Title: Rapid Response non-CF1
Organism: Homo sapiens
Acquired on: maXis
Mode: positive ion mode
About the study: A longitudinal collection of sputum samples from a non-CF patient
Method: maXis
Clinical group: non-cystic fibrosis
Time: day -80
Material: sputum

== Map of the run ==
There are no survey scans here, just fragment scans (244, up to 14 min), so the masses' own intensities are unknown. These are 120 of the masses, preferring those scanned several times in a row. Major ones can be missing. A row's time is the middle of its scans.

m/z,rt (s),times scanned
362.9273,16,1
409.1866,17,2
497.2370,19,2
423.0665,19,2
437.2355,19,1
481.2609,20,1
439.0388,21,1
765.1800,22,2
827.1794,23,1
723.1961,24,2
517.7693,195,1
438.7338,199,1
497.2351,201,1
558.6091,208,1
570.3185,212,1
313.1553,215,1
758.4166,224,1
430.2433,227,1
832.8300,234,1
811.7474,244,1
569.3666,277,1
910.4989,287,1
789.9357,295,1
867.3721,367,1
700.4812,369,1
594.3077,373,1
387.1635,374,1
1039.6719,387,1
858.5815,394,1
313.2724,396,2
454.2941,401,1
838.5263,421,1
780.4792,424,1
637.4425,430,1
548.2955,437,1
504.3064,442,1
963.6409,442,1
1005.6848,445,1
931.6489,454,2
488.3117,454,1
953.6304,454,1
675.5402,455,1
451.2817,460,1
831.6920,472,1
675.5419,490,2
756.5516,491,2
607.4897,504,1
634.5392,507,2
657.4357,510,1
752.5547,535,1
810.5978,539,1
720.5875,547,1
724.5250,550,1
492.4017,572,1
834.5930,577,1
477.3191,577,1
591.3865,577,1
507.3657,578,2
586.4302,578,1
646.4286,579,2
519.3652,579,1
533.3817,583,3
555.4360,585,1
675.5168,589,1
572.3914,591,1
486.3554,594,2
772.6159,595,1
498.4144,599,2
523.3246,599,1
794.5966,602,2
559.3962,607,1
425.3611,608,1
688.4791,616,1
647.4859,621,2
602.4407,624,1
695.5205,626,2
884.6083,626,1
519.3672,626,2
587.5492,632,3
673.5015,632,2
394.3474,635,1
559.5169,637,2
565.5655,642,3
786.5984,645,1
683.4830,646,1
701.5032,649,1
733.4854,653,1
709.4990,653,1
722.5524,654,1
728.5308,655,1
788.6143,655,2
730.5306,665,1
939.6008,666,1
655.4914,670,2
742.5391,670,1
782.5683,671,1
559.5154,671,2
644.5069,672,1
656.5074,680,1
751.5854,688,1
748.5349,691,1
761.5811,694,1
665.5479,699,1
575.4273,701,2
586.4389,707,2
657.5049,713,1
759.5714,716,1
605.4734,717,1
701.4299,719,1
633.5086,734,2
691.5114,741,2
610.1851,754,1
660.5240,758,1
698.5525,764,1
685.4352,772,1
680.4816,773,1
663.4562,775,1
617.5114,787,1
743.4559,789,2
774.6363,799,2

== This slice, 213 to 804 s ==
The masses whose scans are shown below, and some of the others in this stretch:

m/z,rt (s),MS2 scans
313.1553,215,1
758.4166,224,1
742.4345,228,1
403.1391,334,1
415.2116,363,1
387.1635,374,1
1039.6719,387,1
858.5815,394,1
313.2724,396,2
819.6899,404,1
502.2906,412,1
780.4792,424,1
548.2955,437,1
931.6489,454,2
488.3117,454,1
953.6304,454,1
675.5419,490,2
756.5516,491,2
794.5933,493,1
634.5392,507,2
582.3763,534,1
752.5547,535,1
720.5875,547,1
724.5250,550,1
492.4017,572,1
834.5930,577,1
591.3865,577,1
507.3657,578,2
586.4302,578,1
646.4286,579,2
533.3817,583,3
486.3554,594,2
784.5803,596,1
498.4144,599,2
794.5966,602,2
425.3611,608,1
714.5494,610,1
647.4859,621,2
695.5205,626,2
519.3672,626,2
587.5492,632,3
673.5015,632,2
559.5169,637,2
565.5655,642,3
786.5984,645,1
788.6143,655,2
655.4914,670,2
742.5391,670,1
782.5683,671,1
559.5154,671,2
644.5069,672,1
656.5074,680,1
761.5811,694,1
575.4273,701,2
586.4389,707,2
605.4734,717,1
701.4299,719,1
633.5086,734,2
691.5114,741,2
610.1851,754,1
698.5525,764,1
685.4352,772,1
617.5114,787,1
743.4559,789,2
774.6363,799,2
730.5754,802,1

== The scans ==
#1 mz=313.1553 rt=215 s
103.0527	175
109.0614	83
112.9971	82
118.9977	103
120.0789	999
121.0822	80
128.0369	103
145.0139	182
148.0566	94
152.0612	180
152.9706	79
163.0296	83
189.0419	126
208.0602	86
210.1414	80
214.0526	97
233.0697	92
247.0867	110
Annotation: Tentatively Phe-Phe, NC(Cc1ccccc1)C(=O)NC(Cc1ccccc1)C(=O)O or a related isomer (C18H20N2O3, [M+H]+). Confidence 0.57.
Peak assignments: m/z 109.0614 C2H9N2O3+ | m/z 112.9971 C3HN2O3+ | m/z 152.0612 C12H8+• | m/z 189.0419 C10H7NO3+• | m/z 233.0697 C15H9N2O+ | m/z 247.0867 C16H11N2O+

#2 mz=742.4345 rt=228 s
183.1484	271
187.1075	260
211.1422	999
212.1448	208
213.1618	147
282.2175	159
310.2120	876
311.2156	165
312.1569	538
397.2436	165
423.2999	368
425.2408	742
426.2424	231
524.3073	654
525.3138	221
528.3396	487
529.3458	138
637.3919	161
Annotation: Likely formula C34H59N7O11 ([M+H]+, ion C34H60N7O11+). Confidence 0.94.
Peak assignments: m/z 183.1484 C10H19N2O+ | m/z 187.1075 C8H15N2O3+ | m/z 211.1422 C9H17N5O+• | m/z 282.2175 C15H28N3O2+ | m/z 310.2120 C16H28N3O3+ | m/z 312.1569 C15H18N7O+ | m/z 423.2999 C27H39N2O2+ | m/z 637.3919 C31H53N6O8+

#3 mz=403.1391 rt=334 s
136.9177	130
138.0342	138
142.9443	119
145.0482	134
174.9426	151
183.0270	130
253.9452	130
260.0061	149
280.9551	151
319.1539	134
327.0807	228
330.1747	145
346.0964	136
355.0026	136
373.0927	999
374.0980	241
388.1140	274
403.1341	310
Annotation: Best ion formula, uncertain: C21H23O8+. Much of the strong signal is not assigned to this ion.

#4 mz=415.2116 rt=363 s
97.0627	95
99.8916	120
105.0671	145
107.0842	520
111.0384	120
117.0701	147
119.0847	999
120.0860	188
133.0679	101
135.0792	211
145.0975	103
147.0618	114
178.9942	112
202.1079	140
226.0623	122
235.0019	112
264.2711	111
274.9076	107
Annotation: Composition C24H31O6+; not identified further.

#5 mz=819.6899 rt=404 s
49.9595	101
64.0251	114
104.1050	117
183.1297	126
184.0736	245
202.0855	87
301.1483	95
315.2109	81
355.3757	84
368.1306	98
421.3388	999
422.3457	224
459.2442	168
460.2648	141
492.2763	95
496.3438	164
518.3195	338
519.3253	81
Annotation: Best ion formula, uncertain: C46H92N4NaO6+. Another ion of the same compound would help confirm this. Confidence 0.60.
Peak assignments: m/z 202.0855 C12H12NO2+ | m/z 301.1483 C10H22N4NaO5+ | m/z 315.2109 C24H27+ | m/z 422.3457 C22H48NO6+

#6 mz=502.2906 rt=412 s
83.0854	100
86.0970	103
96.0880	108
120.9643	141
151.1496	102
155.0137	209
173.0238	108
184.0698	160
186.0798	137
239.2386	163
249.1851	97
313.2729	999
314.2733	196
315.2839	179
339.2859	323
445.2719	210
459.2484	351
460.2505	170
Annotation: Tentatively the lipid LPE 18:1 (C23H46NO7P, [M+Na]+). Confidence 0.58.
Peak assignments: m/z 83.0854 C6H11+ | m/z 86.0970 C5H12N+ | m/z 249.1851 C16H25O2+ | m/z 313.2729 C19H37O3+ | m/z 339.2859 C19H40NaO3+ | m/z 445.2719 C23H42O6P+ | m/z 459.2484 C21H41NaO7P+

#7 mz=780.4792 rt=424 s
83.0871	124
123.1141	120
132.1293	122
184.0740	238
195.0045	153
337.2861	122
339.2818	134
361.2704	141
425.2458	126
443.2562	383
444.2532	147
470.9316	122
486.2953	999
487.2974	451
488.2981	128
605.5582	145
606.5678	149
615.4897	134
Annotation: Tentatively the lipid PS 36:6 (C42H70NO10P, [M+H]+). Confidence 0.58.
Peak assignments: m/z 184.0740 C5H15NO4P+ | m/z 195.0045 C5H8O6P+ | m/z 337.2861 C18H42O3P+ | m/z 443.2562 C23H40O6P+ | m/z 486.2953 C25H45NO6P+ | m/z 615.4897 C39H68O3P+

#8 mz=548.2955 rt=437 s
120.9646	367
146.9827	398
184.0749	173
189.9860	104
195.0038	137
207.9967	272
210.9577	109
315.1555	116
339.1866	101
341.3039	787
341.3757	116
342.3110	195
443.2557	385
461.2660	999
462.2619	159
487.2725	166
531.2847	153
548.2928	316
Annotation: Tentatively the lipid LPS 18:0 (C24H48NO9P, [M+Na]+). Confidence 0.56.
Peak assignments: m/z 184.0749 C12H10NO+ | m/z 207.9967 C3H8NNaO6P+ | m/z 315.1555 C12H28O7P+ | m/z 341.3039 C21H41O3+ | m/z 342.3110 C22H41NNa+ | m/z 443.2557 C23H40O6P+ | m/z 462.2619 C22H41NO7P+ | m/z 548.2928 C24H48NNaO9P+ precursor

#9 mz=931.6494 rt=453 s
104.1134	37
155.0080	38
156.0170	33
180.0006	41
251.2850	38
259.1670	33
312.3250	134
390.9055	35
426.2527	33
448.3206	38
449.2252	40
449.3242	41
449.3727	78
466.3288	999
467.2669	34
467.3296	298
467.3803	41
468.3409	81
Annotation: Composition C46H97N2O12P2+; not identified further. A better scan would help confirm this. Confidence 0.92.
Peak assignments: m/z 312.3250 C20H42NO+

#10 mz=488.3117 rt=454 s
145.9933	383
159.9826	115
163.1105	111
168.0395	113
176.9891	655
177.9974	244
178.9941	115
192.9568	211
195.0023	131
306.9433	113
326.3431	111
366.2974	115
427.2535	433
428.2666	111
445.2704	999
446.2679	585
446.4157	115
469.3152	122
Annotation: Tentatively the lipid LPE O-18:1 (C23H48NO6P, [M+Na]+).

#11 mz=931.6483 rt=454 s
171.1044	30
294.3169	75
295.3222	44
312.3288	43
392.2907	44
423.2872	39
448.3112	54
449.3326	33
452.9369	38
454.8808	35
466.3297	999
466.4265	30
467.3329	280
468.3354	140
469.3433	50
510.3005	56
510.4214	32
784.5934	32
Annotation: Comes out with scan 10, and the two masses fit one molecule, C23H48NO6P, as [M+Na]+ there and [2M+H]+ here. So this ion is probably C46H97N2O12P2+.
Peak assignments: m/z 294.3169 C20H40N+ | m/z 392.2907 C20H43NO4P+

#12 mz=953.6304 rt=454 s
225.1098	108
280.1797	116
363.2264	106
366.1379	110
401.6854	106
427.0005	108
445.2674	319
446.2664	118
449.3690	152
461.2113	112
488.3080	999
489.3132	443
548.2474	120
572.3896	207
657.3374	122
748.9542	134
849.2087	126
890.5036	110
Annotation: Elutes with scan 10, and together they fit one molecule, C23H48NO6P, as [M+Na]+ there and [2M+Na]+ here. That would make the ion C46H96N2NaO12P2+.
Peak assignments: m/z 225.1098 C10H18NaO4+ | m/z 572.3896 C27H59NO9P+

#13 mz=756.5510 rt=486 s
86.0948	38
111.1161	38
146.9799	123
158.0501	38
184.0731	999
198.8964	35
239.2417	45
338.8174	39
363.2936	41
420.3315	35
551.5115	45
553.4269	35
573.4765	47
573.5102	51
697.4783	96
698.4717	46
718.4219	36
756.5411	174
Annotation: Likely formula C42H78NO8P ([M+H]+, ion C42H79NO8P+). Confidence 0.93. Class: Glycerophospholipids.
Peak assignments: m/z 184.0731 C5H15NO4P+ | m/z 697.4783 C39H70O8P+ | m/z 698.4717 C38H69NO8P+

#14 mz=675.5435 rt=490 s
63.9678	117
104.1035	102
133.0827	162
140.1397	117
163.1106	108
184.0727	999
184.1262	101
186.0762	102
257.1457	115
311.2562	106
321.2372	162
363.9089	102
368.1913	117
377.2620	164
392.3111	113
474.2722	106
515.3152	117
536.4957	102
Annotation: Likely the lipid SM 32:1;O2 (C37H75N2O6P, [M+H]+).

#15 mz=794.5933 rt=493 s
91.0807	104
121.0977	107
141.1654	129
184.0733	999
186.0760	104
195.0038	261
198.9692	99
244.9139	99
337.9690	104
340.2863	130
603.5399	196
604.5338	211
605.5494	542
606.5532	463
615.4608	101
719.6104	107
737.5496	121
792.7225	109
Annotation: Best ion formula, uncertain: C42H85NO10P+. Confidence 0.75.
Peak assignments: m/z 184.0733 C5H15NO4P+ | m/z 195.0038 C5H8O6P+ | m/z 605.5494 C39H73O4+ | m/z 615.4608 C31H68O9P+

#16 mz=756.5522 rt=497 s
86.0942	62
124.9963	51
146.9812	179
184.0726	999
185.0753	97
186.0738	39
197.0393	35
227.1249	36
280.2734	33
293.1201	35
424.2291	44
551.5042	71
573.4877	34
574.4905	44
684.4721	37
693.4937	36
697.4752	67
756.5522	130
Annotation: Likely the lipid PC 34:3 (C42H78NO8P, [M+H]+). Confidence 0.77.
Peak assignments: m/z 184.0726 C5H15NO4P+ | m/z 551.5042 C35H67O4+ | m/z 697.4752 C39H70O8P+ | m/z 756.5522 C42H79NO8P+ precursor

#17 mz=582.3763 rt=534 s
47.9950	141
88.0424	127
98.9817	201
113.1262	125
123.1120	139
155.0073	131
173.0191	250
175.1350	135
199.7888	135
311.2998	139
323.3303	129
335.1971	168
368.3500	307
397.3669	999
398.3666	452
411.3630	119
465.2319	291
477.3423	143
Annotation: Likely the lipid LPS 22:0 (C28H56NO9P, [M+H]+).

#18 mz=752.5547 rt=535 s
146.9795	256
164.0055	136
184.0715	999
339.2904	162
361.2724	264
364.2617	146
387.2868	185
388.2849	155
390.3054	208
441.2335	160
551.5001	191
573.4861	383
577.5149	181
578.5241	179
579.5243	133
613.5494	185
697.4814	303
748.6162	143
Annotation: Best ion formula, uncertain: C43H79NO7P+. Confidence 0.58.
Peak assignments: m/z 339.2904 C21H39O3+ | m/z 361.2724 C23H37O3+ | m/z 387.2868 C25H39O3+ | m/z 388.2849 C24H38NO3+ | m/z 551.5001 C35H67O4+ | m/z 573.4861 C37H65O4+ | m/z 577.5149 C37H69O4+ | m/z 578.5241 C33H73NO4P+

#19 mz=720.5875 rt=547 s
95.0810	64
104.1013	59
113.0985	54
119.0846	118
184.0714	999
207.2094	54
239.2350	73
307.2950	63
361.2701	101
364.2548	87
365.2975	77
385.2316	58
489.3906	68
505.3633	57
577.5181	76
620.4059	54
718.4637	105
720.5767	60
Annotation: Best ion formula, uncertain: C40H83NO7P+. A better scan would help confirm this.

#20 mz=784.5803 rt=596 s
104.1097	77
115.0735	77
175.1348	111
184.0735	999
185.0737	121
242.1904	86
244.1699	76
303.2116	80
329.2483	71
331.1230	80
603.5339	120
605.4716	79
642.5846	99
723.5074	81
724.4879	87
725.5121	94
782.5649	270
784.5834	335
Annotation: Likely the lipid PC 36:3 (C44H82NO8P, [M+H]+). Confidence 0.75.
Peak assignments: m/z 175.1348 C12H17N+• | m/z 184.0735 C5H15NO4P+ | m/z 242.1904 C17H24N+ | m/z 244.1699 C16H22NO+ | m/z 303.2116 C23H27+ | m/z 329.2483 C22H33O2+ | m/z 603.5339 C39H71O4+ | m/z 605.4716 C37H66O4P+ | m/z 725.5121 C41H74O8P+ | m/z 784.5834 C44H83NO8P+ precursor

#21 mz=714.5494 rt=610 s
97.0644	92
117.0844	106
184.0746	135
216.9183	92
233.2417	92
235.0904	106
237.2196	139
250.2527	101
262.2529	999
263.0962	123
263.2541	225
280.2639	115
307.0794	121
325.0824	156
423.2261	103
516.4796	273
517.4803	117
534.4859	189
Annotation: Likely the lipid HexCer 34:2;O3 (C40H75NO9, [M+H]+). Confidence 0.75.
Peak assignments: m/z 97.0644 C6H9O+ | m/z 237.2196 C16H29O+ | m/z 250.2527 C17H32N+ | m/z 262.2529 C18H32N+ | m/z 280.2639 C18H34NO+ | m/z 516.4796 C34H62NO2+ | m/z 534.4859 C34H64NO3+

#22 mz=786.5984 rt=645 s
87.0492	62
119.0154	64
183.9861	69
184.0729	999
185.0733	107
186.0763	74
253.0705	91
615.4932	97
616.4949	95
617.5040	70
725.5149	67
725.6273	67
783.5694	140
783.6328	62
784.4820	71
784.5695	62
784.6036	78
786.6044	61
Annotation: Best ion formula, uncertain: C44H85NO8P+. Confidence 0.84. Class: Glycerophospholipids.
Peak assignments: m/z 184.0729 C5H15NO4P+ | m/z 786.6044 C44H85NO8P+ precursor

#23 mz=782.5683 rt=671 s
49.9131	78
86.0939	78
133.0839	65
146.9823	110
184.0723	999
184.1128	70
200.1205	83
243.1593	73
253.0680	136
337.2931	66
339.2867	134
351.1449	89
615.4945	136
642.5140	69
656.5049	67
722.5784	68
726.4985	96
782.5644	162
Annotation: Likely the lipid PC 36:4 (C44H80NO8P, [M+H]+). Confidence 0.90.
Peak assignments: m/z 184.0723 C5H15NO4P+ | m/z 184.1128 C13H14N+ | m/z 243.1593 C13H23O4+ | m/z 615.4945 C39H67O5+ | m/z 782.5644 C44H81NO8P+ precursor

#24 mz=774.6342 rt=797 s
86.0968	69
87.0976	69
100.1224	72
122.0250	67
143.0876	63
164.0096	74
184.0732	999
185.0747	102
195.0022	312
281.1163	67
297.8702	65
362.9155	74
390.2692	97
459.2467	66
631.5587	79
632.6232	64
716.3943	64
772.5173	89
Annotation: Best ion formula, uncertain: C44H89NO7P+. Confidence 0.58.
Peak assignments: m/z 86.0968 C5H12N+ | m/z 164.0096 C4H7NO4P+ | m/z 184.0732 C5H15NO4P+

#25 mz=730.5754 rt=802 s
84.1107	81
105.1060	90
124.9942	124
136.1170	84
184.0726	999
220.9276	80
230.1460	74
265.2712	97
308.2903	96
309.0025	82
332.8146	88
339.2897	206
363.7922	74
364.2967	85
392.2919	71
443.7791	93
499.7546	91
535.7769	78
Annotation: Best ion formula, uncertain: C41H81NO7P+. Confidence 0.58.
Peak assignments: m/z 184.0726 C5H15NO4P+ | m/z 339.2897 C21H39O3+ | m/z 364.2967 C19H43NO3P+

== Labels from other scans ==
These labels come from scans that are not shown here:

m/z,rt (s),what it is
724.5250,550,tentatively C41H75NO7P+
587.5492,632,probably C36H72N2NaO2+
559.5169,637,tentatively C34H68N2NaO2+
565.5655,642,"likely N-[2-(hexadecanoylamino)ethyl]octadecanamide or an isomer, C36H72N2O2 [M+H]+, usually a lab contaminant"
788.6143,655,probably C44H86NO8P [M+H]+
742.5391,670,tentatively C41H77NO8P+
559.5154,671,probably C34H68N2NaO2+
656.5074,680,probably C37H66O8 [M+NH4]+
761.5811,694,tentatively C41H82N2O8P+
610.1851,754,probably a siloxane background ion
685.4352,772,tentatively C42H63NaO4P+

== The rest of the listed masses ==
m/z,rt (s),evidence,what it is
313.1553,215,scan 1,"tentatively Phe-Phe or an isomer, C18H20N2O3 [M+H]+"
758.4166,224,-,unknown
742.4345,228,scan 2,probably C34H59N7O11 [M+H]+
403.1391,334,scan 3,tentatively C21H23O8+ (the spectrum may be mixed)
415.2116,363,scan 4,probably C24H31O6+
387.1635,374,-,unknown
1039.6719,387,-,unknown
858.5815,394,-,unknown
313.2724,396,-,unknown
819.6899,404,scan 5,tentatively C46H92N4NaO6+
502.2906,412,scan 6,"tentatively LPE 18:1, C23H46NO7P [M+Na]+"
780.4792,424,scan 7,"tentatively PS 36:6, C42H70NO10P [M+H]+"
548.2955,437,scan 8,"tentatively LPS 18:0, C24H48NO9P [M+Na]+"
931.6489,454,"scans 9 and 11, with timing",probably [2M+H]+ of the molecule that gives 488.3117 (tentatively LPE O-18:1)
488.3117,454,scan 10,"tentatively LPE O-18:1, C23H48NO6P [M+Na]+"
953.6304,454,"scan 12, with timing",probably [2M+Na]+ of the molecule that gives 488.3117 (tentatively LPE O-18:1)
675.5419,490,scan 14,"likely SM 32:1;O2, C37H75N2O6P [M+H]+"
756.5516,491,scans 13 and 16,"likely PC 34:3, C42H78NO8P [M+H]+"
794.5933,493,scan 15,tentatively C42H85NO10P+
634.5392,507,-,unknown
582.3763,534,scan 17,"likely LPS 22:0, C28H56NO9P [M+H]+"
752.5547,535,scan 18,tentatively C43H79NO7P+
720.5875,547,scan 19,tentatively C40H83NO7P+
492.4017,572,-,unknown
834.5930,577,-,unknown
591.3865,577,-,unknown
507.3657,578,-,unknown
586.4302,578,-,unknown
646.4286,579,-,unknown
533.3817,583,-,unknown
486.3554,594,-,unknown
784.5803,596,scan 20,"likely PC 36:3, C44H82NO8P [M+H]+"
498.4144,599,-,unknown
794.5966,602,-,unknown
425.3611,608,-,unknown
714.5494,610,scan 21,"likely HexCer 34:2;O3, C40H75NO9 [M+H]+"
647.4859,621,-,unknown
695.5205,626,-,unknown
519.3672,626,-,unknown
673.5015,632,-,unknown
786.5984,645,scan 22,tentatively C44H85NO8P+
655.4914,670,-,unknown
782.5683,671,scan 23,"likely PC 36:4, C44H80NO8P [M+H]+"
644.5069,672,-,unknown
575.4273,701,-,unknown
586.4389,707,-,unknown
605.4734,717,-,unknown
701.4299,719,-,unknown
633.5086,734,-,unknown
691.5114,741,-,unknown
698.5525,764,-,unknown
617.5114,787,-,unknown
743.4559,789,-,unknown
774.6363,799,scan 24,tentatively C44H89NO7P+
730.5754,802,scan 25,tentatively C41H81NO7P+

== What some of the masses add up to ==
- At 454 s, 3 masses probably come from one molecule, tentatively LPE O-18:1 (C23H48NO6P): 488.3117 [M+Na]+, 931.6489 [2M+H]+ and 953.6304 [2M+Na]+.